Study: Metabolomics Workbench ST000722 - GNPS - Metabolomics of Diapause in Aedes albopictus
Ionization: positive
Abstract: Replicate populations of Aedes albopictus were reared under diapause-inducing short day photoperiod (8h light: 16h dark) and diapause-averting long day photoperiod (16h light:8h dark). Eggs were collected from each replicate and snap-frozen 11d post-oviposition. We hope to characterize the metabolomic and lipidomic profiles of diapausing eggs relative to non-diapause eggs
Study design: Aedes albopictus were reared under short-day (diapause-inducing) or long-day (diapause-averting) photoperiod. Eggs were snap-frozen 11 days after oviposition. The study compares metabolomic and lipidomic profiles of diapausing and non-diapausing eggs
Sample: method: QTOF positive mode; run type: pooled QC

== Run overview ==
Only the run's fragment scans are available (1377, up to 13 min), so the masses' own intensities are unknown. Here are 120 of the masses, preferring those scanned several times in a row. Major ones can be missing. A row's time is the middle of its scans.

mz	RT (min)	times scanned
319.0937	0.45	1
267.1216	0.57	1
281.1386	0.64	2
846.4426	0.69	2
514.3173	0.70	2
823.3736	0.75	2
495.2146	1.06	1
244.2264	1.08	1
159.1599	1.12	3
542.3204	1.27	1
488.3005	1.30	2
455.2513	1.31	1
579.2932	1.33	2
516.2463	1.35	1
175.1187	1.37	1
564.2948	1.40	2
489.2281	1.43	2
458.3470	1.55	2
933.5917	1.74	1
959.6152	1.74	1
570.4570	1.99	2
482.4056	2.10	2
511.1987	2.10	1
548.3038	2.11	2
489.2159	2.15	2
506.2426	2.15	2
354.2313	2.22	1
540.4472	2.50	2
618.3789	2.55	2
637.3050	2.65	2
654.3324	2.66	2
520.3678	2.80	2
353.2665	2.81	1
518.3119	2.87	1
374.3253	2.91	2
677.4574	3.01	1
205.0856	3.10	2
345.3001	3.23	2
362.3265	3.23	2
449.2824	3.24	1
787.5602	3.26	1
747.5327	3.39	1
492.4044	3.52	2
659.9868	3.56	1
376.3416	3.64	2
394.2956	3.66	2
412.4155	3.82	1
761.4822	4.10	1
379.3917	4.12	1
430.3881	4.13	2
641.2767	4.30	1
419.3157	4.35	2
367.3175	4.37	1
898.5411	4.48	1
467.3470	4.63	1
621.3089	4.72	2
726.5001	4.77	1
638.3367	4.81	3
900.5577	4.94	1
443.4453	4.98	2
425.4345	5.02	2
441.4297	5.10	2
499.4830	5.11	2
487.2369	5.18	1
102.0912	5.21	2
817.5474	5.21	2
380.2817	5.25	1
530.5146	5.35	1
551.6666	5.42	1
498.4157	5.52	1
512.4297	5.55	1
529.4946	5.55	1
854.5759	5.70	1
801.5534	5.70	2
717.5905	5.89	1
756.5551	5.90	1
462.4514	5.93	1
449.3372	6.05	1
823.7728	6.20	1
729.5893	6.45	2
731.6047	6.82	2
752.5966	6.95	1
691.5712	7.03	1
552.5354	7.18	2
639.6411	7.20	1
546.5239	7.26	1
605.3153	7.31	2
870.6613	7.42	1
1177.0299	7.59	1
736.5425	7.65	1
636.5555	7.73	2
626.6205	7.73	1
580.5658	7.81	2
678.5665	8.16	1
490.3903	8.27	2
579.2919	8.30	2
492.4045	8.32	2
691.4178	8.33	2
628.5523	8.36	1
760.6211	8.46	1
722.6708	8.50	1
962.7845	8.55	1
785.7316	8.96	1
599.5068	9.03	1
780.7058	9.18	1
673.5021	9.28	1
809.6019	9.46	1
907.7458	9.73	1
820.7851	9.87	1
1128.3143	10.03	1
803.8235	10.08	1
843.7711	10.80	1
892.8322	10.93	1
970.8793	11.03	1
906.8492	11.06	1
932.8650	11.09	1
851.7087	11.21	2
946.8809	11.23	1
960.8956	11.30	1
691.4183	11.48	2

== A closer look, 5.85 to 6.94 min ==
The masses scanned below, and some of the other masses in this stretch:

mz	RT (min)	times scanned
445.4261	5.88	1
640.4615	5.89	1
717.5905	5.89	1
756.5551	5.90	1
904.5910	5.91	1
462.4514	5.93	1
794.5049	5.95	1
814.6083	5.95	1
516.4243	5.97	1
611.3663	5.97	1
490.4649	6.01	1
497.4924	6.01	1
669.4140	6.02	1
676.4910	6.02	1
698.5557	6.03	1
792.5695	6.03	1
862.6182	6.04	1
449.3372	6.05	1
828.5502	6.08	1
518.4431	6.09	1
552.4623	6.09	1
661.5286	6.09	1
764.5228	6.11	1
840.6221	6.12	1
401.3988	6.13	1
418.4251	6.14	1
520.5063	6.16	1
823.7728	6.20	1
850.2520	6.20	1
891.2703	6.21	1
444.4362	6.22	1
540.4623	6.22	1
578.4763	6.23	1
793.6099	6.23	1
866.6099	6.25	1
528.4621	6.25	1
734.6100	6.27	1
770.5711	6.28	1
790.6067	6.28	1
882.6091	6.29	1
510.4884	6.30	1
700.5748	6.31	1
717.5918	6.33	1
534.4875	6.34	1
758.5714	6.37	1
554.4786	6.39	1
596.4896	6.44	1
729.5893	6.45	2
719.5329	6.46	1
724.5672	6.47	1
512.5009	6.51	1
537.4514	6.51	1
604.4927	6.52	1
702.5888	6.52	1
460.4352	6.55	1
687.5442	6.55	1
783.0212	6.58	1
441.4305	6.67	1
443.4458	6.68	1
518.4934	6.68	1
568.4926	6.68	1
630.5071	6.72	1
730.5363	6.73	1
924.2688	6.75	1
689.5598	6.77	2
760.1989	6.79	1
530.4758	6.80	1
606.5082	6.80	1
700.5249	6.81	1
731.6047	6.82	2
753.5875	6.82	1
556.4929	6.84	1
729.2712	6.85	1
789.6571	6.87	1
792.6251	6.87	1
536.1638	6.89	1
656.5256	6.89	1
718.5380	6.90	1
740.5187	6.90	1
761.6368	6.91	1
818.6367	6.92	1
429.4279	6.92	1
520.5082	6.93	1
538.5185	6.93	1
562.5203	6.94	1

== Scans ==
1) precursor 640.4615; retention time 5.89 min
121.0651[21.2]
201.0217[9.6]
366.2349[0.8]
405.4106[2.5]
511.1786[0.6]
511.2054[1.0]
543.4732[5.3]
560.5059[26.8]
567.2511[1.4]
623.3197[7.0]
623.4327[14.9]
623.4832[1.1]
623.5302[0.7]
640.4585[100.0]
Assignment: Assigned ions: 623.4327 C36H63O6S+, 560.5059 C36H66NO3+, 201.0217 C8H9O4S+, 121.0651 C8H9O+. Ion C36H66NO6S+, likely [M+H]+ of C36H65NO6S; structure open.
Candidates for C36H65NO6S [M+H]+, with the chance of each: O=C(CCCCCCCCCCCCCCCCCCCCCCCCCCCO)NCCc1ccc(OS(=O)(=O)O)cc1 (in silico): 0.20; not listed: 0.80

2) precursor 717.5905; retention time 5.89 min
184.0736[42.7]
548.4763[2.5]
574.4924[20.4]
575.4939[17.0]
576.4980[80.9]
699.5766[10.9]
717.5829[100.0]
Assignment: Fragments: 699.5766 C40H80N2O5P+, 184.0736 C5H15NO4P+. [M+H]+ of SM 35:1;O2, C40H81N2O6P (rule-based lipid annotation).

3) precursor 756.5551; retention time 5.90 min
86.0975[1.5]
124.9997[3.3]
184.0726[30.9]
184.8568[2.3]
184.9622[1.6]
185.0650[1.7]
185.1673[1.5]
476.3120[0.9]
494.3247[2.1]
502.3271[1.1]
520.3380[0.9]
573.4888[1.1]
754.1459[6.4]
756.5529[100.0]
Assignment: Assigned product ions: 494.3247 C24H49NO7P+, 184.0726 C5H15NO4P+, 124.9997 C2H6O4P+. PC 34:3, C42H78NO8P, [M+H]+; phosphatidylcholine by its class-specific fragments. Only the total of carbons and double bonds is known.

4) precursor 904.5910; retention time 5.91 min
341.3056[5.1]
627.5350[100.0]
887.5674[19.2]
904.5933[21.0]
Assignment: Assigned product ions: 887.5674 C47H84O13P+, 627.5350 C41H71O4+. Ion C47H87NO13P+, likely [M+NH4]+ of C47H83O13P; structure open. Likely class: Glycerophospholipids.

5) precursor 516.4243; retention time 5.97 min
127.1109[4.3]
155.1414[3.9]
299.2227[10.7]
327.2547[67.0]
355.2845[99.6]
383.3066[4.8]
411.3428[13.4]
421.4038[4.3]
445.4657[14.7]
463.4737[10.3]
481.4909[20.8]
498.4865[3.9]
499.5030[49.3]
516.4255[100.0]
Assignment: Best ion formula, uncertain: C29H58NO6+.

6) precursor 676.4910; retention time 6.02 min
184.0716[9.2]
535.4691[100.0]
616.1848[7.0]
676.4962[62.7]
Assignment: Formula only (level 4): ion C36H71NO8P+; adduct uncertain.

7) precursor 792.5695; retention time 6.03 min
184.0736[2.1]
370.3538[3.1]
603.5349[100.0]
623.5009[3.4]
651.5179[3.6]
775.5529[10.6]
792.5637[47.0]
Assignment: Ion C42H83NO10P+, likely [M+NH4]+ of C42H79O10P; structure open.

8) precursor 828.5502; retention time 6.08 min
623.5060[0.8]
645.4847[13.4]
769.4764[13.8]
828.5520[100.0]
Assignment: Ion C46H80NNaO8P+, likely [M+Na]+ of C46H80NO8P; structure open.

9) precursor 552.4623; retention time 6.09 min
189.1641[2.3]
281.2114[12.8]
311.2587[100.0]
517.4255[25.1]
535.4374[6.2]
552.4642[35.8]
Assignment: Fragment formulas: 535.4374 C33H59O5+, 517.4255 C33H57O4+, 311.2587 C19H35O3+, 281.2114 C17H29O3+. Level 3: DG 14:2_16:1 | C33H58O5 | [M+NH4]+. Chain lengths come from the fragments; sn-positions and double-bond positions are open.

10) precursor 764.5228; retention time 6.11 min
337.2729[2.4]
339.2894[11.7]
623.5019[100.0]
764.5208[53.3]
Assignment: Fragments are those of a phosphatidylethanolamine. Mass fits PE 38:6, C43H74NO8P, as [M+H]+.

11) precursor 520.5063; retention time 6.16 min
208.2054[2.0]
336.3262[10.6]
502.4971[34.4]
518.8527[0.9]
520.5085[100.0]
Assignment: Precursor ion composition C34H66NO2+; no structure assigned.

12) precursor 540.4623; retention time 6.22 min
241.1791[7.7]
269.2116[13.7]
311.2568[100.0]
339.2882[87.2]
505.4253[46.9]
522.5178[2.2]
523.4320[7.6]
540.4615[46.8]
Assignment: [M+NH4]+ of DG 29:2, C32H58O5 (rule-based lipid annotation).

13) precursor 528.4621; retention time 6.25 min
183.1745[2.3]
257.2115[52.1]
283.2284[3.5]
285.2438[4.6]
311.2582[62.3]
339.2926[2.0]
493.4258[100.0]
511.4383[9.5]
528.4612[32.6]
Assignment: diacylglycerol; DG 12:0_16:1; C31H58O5; [M+NH4]+. Chain lengths come from the fragments; sn-positions and double-bond positions are open.

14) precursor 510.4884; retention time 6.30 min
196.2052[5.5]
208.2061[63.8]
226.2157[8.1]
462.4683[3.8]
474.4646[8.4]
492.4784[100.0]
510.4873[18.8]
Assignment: Ion C32H64NO3+, likely [M+H]+ of C32H63NO3; structure open.

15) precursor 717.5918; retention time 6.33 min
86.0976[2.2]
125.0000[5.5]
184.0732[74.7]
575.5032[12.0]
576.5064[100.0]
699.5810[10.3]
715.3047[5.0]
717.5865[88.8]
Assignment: sphingomyelin; SM 35:1;O2; C40H81N2O6P; [M+H]+. Only the total of carbons and double bonds is known.

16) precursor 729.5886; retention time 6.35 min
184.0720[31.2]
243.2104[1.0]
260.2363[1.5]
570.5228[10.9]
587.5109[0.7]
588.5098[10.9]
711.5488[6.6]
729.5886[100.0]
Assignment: Assigned product ions: 588.5098 C34H71NO4P+, 570.5228 C38H68NO2+. [M+H]+ of SM 36:2;O2, C41H81N2O6P (rule-based lipid annotation). Only the total of carbons and double bonds is known.

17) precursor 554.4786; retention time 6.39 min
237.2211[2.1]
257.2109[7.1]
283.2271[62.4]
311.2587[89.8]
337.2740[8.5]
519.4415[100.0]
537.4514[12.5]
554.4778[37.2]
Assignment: Level 3: DG 14:1_16:1 | C33H60O5 | [M+NH4]+.

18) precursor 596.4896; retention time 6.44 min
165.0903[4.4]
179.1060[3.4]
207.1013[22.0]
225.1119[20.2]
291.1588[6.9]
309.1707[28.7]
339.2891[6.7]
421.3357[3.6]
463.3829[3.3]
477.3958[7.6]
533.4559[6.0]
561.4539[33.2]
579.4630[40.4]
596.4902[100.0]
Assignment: Assigned ions: 579.4630 C35H63O6+, 561.4539 C35H61O5+, 309.1707 C17H25O5+, 207.1013 C12H15O3+. Best ion formula, uncertain: C35H66NO6+.

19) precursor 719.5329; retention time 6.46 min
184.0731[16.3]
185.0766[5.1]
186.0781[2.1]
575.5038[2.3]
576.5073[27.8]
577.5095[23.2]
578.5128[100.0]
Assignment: Mass differences fit C2H8NO4P to 578.5128. Candidate ion formulas, none certain: C38H76N2O8P+, score 0.22. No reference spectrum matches.

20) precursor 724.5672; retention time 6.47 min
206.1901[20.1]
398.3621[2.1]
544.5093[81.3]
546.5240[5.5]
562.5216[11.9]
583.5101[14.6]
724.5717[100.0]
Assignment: Ion C42H78NO8+, likely [M+H]+ of C42H77NO8; structure open.

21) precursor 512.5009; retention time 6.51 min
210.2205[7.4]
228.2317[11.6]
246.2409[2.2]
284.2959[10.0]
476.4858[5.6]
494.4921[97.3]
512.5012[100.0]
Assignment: Lipid Cer 32:0;O2 (C32H65NO3, [M+H]+); chains and positions are not fixed.

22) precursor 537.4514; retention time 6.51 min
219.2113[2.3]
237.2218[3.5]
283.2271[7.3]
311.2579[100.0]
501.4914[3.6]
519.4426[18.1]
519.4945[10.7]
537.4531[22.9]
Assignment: Best ion formula, uncertain: C33H61O5+. Another ion of the same compound would help confirm this.

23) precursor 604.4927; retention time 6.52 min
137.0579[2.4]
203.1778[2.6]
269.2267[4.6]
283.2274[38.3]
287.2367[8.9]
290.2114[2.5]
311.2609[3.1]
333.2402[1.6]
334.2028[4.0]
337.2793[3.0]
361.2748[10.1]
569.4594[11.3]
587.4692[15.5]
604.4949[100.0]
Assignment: Lipid: DG 14:1_20:4 (C37H62O5, [M+NH4]+). Chain lengths come from the fragments; sn-positions and double-bond positions are open.

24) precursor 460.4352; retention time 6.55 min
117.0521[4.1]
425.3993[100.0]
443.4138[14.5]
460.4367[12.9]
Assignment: Mass differences fit H2O + NH3 to 425.3993. Ion C27H58NO4+, likely [M+NH4]+ of C27H54O4; structure open.

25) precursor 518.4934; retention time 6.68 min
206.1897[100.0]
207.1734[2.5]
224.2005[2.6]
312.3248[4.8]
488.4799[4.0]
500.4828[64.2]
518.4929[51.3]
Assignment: Ion formula C34H64NO2+; adduct and structure open.

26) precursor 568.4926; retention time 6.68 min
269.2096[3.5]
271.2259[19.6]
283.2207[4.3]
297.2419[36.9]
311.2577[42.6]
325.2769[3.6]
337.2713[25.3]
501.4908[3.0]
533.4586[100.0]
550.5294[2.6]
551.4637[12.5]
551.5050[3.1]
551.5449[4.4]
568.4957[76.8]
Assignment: DG 31:2, C34H62O5, [M+NH4]+; diacylglycerol by its class-specific fragments. Sum composition; the individual chains are not resolved.

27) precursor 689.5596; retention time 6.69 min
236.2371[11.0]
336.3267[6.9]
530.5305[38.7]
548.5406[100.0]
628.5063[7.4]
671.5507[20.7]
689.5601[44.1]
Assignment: Ion C38H78N2O6P+, likely [M+H]+ of C38H77N2O6P; structure open.

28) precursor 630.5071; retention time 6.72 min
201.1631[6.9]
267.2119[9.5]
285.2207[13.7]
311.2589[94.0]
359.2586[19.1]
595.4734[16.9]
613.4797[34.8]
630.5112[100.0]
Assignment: Assigned product ions: 613.4797 C39H65O5+, 595.4734 C39H63O4+, 359.2586 C23H35O3+, 311.2589 C19H35O3+. Lipid: DG 16:1_20:5 (C39H64O5, [M+NH4]+).

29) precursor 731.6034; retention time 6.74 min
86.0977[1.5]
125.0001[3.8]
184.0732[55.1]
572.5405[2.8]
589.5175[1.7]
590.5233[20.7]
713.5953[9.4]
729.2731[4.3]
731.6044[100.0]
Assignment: SM 36:1;O2, C41H83N2O6P, [M+H]+; sphingomyelin by its class-specific fragments.

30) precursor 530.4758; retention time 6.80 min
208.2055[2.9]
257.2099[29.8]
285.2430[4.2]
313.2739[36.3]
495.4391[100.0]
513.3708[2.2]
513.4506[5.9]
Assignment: Assigned product ions: 495.4391 C31H59O4+, 313.2739 C19H37O3+, 257.2099 C15H29O3+. Lipid: DG 12:0_16:0 (C31H60O5, [M+NH4]+).

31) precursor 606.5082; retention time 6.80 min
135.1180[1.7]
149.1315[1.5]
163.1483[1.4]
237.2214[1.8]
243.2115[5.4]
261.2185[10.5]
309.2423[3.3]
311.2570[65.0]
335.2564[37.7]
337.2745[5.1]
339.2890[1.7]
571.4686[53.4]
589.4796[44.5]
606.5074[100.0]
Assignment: Assigned product ions: 589.4796 C37H65O5+, 571.4686 C37H63O4+, 337.2745 C21H37O3+, 335.2564 C21H35O3+, 311.2570 C19H35O3+, 243.2115 C18H27+. diacylglycerol; DG 16:1_18:3; C37H64O5; [M+NH4]+. Double-bond positions are not determined.

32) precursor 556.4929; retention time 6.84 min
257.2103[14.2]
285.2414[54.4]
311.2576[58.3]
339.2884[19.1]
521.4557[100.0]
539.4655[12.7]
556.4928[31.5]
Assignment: [M+NH4]+ of DG 14:0_16:1, C33H62O5 (rule-based lipid annotation). Double-bond positions are not determined.

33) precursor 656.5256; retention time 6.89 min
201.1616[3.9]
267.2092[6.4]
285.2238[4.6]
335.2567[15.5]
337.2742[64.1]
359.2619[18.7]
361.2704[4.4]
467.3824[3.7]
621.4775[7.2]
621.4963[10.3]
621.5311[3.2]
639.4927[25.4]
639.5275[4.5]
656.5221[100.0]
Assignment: Ion formula C41H70NO5+; adduct and structure open. This scan alone may not settle the call.

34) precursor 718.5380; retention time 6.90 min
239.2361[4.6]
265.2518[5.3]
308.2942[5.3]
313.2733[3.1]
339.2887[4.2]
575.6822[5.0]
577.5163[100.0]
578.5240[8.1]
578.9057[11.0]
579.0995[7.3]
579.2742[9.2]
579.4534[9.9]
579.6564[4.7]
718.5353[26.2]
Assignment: Fragments are those of a phosphatidylethanolamine. Mass fits PE 34:1, C39H76NO8P, as [M+H]+. Only the total of carbons and double bonds is known.

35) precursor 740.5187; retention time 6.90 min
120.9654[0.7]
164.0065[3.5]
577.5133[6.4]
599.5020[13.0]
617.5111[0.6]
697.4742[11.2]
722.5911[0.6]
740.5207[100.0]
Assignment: Appears at about the same time as scan 34, and together they fit one molecule, C39H76NO8P, as [M+H]+ there and [M+Na]+ here. Mass differences fit C2H8NO4P to 599.5020. Probably PE 34:1, C39H76NO8P, as [M+Na]+. Another ion of the same compound would help confirm this.

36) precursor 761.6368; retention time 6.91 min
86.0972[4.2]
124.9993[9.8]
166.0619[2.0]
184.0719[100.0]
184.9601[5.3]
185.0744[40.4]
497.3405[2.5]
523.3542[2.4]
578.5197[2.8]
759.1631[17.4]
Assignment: A weak lead: SM 37:2;O2, C42H83N2O6P, [M+NH4]+. What was isolated is the M+1 isotope of that ion.

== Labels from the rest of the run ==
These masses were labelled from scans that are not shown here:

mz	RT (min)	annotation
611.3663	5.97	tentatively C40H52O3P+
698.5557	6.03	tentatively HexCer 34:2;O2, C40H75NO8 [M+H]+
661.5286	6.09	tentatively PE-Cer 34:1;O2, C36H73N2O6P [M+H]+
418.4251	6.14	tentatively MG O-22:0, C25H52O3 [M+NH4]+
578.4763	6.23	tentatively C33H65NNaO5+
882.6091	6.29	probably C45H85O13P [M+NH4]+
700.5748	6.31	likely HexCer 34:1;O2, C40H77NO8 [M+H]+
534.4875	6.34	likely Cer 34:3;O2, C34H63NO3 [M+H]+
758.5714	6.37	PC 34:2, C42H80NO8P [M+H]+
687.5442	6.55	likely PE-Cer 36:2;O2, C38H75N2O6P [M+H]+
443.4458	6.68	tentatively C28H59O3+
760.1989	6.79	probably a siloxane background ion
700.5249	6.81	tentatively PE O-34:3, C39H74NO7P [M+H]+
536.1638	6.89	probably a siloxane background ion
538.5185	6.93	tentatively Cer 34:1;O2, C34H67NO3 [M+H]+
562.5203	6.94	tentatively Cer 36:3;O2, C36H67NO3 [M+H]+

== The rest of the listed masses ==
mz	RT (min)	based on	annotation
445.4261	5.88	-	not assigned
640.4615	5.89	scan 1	probably C36H65NO6S [M+H]+
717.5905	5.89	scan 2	SM 35:1;O2, C40H81N2O6P [M+H]+
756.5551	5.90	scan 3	PC 34:3, C42H78NO8P [M+H]+
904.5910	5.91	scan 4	probably C47H83O13P [M+NH4]+
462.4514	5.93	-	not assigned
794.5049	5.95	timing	probably [M+K]+ of the molecule that gives 756.5551 (PC 34:3)
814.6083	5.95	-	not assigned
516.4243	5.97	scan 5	tentatively C29H58NO6+
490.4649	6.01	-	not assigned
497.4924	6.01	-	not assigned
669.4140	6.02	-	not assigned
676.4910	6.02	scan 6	C36H71NO8P+
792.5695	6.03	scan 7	probably C42H79O10P [M+NH4]+
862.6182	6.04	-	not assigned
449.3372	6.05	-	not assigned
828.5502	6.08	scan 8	probably C46H80NO8P [M+Na]+
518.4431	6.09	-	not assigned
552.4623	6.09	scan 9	DG 14:2_16:1, C33H58O5 [M+NH4]+
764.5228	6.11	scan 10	PE 38:6, C43H74NO8P [M+H]+
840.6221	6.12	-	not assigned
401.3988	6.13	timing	probably [M+H]+ of the molecule that gives 418.4251 (tentatively MG O-22:0)
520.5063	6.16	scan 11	C34H66NO2+
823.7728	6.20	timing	probably [2M+Na]+ of the molecule that gives 418.4251 (tentatively MG O-22:0)
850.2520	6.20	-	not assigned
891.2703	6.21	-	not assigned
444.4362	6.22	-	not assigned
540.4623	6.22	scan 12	DG 29:2, C32H58O5 [M+NH4]+
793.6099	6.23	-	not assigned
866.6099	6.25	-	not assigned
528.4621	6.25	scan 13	DG 12:0_16:1, C31H58O5 [M+NH4]+
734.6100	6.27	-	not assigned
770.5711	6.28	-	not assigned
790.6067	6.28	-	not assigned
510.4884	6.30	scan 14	probably C32H63NO3 [M+H]+
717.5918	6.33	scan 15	SM 35:1;O2, C40H81N2O6P [M+H]+
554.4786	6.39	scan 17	DG 14:1_16:1, C33H60O5 [M+NH4]+
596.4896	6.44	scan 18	tentatively C35H66NO6+
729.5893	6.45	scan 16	SM 36:2;O2, C41H81N2O6P [M+H]+
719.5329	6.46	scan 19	not assigned
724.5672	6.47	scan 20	probably C42H77NO8 [M+H]+
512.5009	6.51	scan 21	Cer 32:0;O2, C32H65NO3 [M+H]+
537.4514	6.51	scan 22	tentatively C33H61O5+
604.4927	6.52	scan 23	DG 14:1_20:4, C37H62O5 [M+NH4]+
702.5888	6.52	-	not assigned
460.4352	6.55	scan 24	probably C27H54O4 [M+NH4]+
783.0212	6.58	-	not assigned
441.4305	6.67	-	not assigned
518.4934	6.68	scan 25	C34H64NO2+
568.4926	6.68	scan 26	DG 31:2, C34H62O5 [M+NH4]+
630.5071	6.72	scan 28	DG 16:1_20:5, C39H64O5 [M+NH4]+
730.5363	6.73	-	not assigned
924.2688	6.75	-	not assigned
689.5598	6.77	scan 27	probably C38H77N2O6P [M+H]+
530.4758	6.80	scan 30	DG 12:0_16:0, C31H60O5 [M+NH4]+
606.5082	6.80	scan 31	DG 16:1_18:3, C37H64O5 [M+NH4]+
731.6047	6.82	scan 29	SM 36:1;O2, C41H83N2O6P [M+H]+
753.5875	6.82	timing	probably [M+Na]+ of the molecule that gives 731.6047 (SM 36:1;O2)
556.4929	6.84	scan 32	DG 14:0_16:1, C33H62O5 [M+NH4]+
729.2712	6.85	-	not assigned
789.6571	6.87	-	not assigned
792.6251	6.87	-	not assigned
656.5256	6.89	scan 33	probably C41H70NO5+
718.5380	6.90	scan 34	PE 34:1, C39H76NO8P [M+H]+
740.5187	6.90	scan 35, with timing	probably [M+Na]+ of the molecule that gives 718.5380 (PE 34:1)
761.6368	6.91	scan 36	perhaps an isotope peak of C42H87N3O6P+
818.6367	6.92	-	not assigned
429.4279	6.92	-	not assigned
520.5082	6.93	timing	probably [M+H-H2O]+ of the molecule that gives 538.5185 (tentatively Cer 34:1;O2)

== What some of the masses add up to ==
- At 5.90 min, 2 masses probably come from one molecule, PC 34:3 (C42H78NO8P): 756.5551 [M+H]+ and 794.5049 [M+K]+.
- At 6.14 min, 3 masses probably come from one molecule, tentatively MG O-22:0 (C25H52O3): 418.4251 [M+NH4]+, 401.3988 [M+H]+ and 823.7728 [2M+Na]+.
- At 6.82 min, 2 masses probably come from one molecule, SM 36:1;O2 (C41H83N2O6P): 731.6047 [M+H]+ and 753.5875 [M+Na]+.
- At 6.90 min, 2 masses probably come from one molecule, PE 34:1 (C39H76NO8P): 718.5380 [M+H]+ and 740.5187 [M+Na]+.
- At 6.93 min, 2 masses probably come from one molecule, tentatively Cer 34:1;O2 (C34H67NO3): 538.5185 [M+H]+ and 520.5082 [M+H-H2O]+.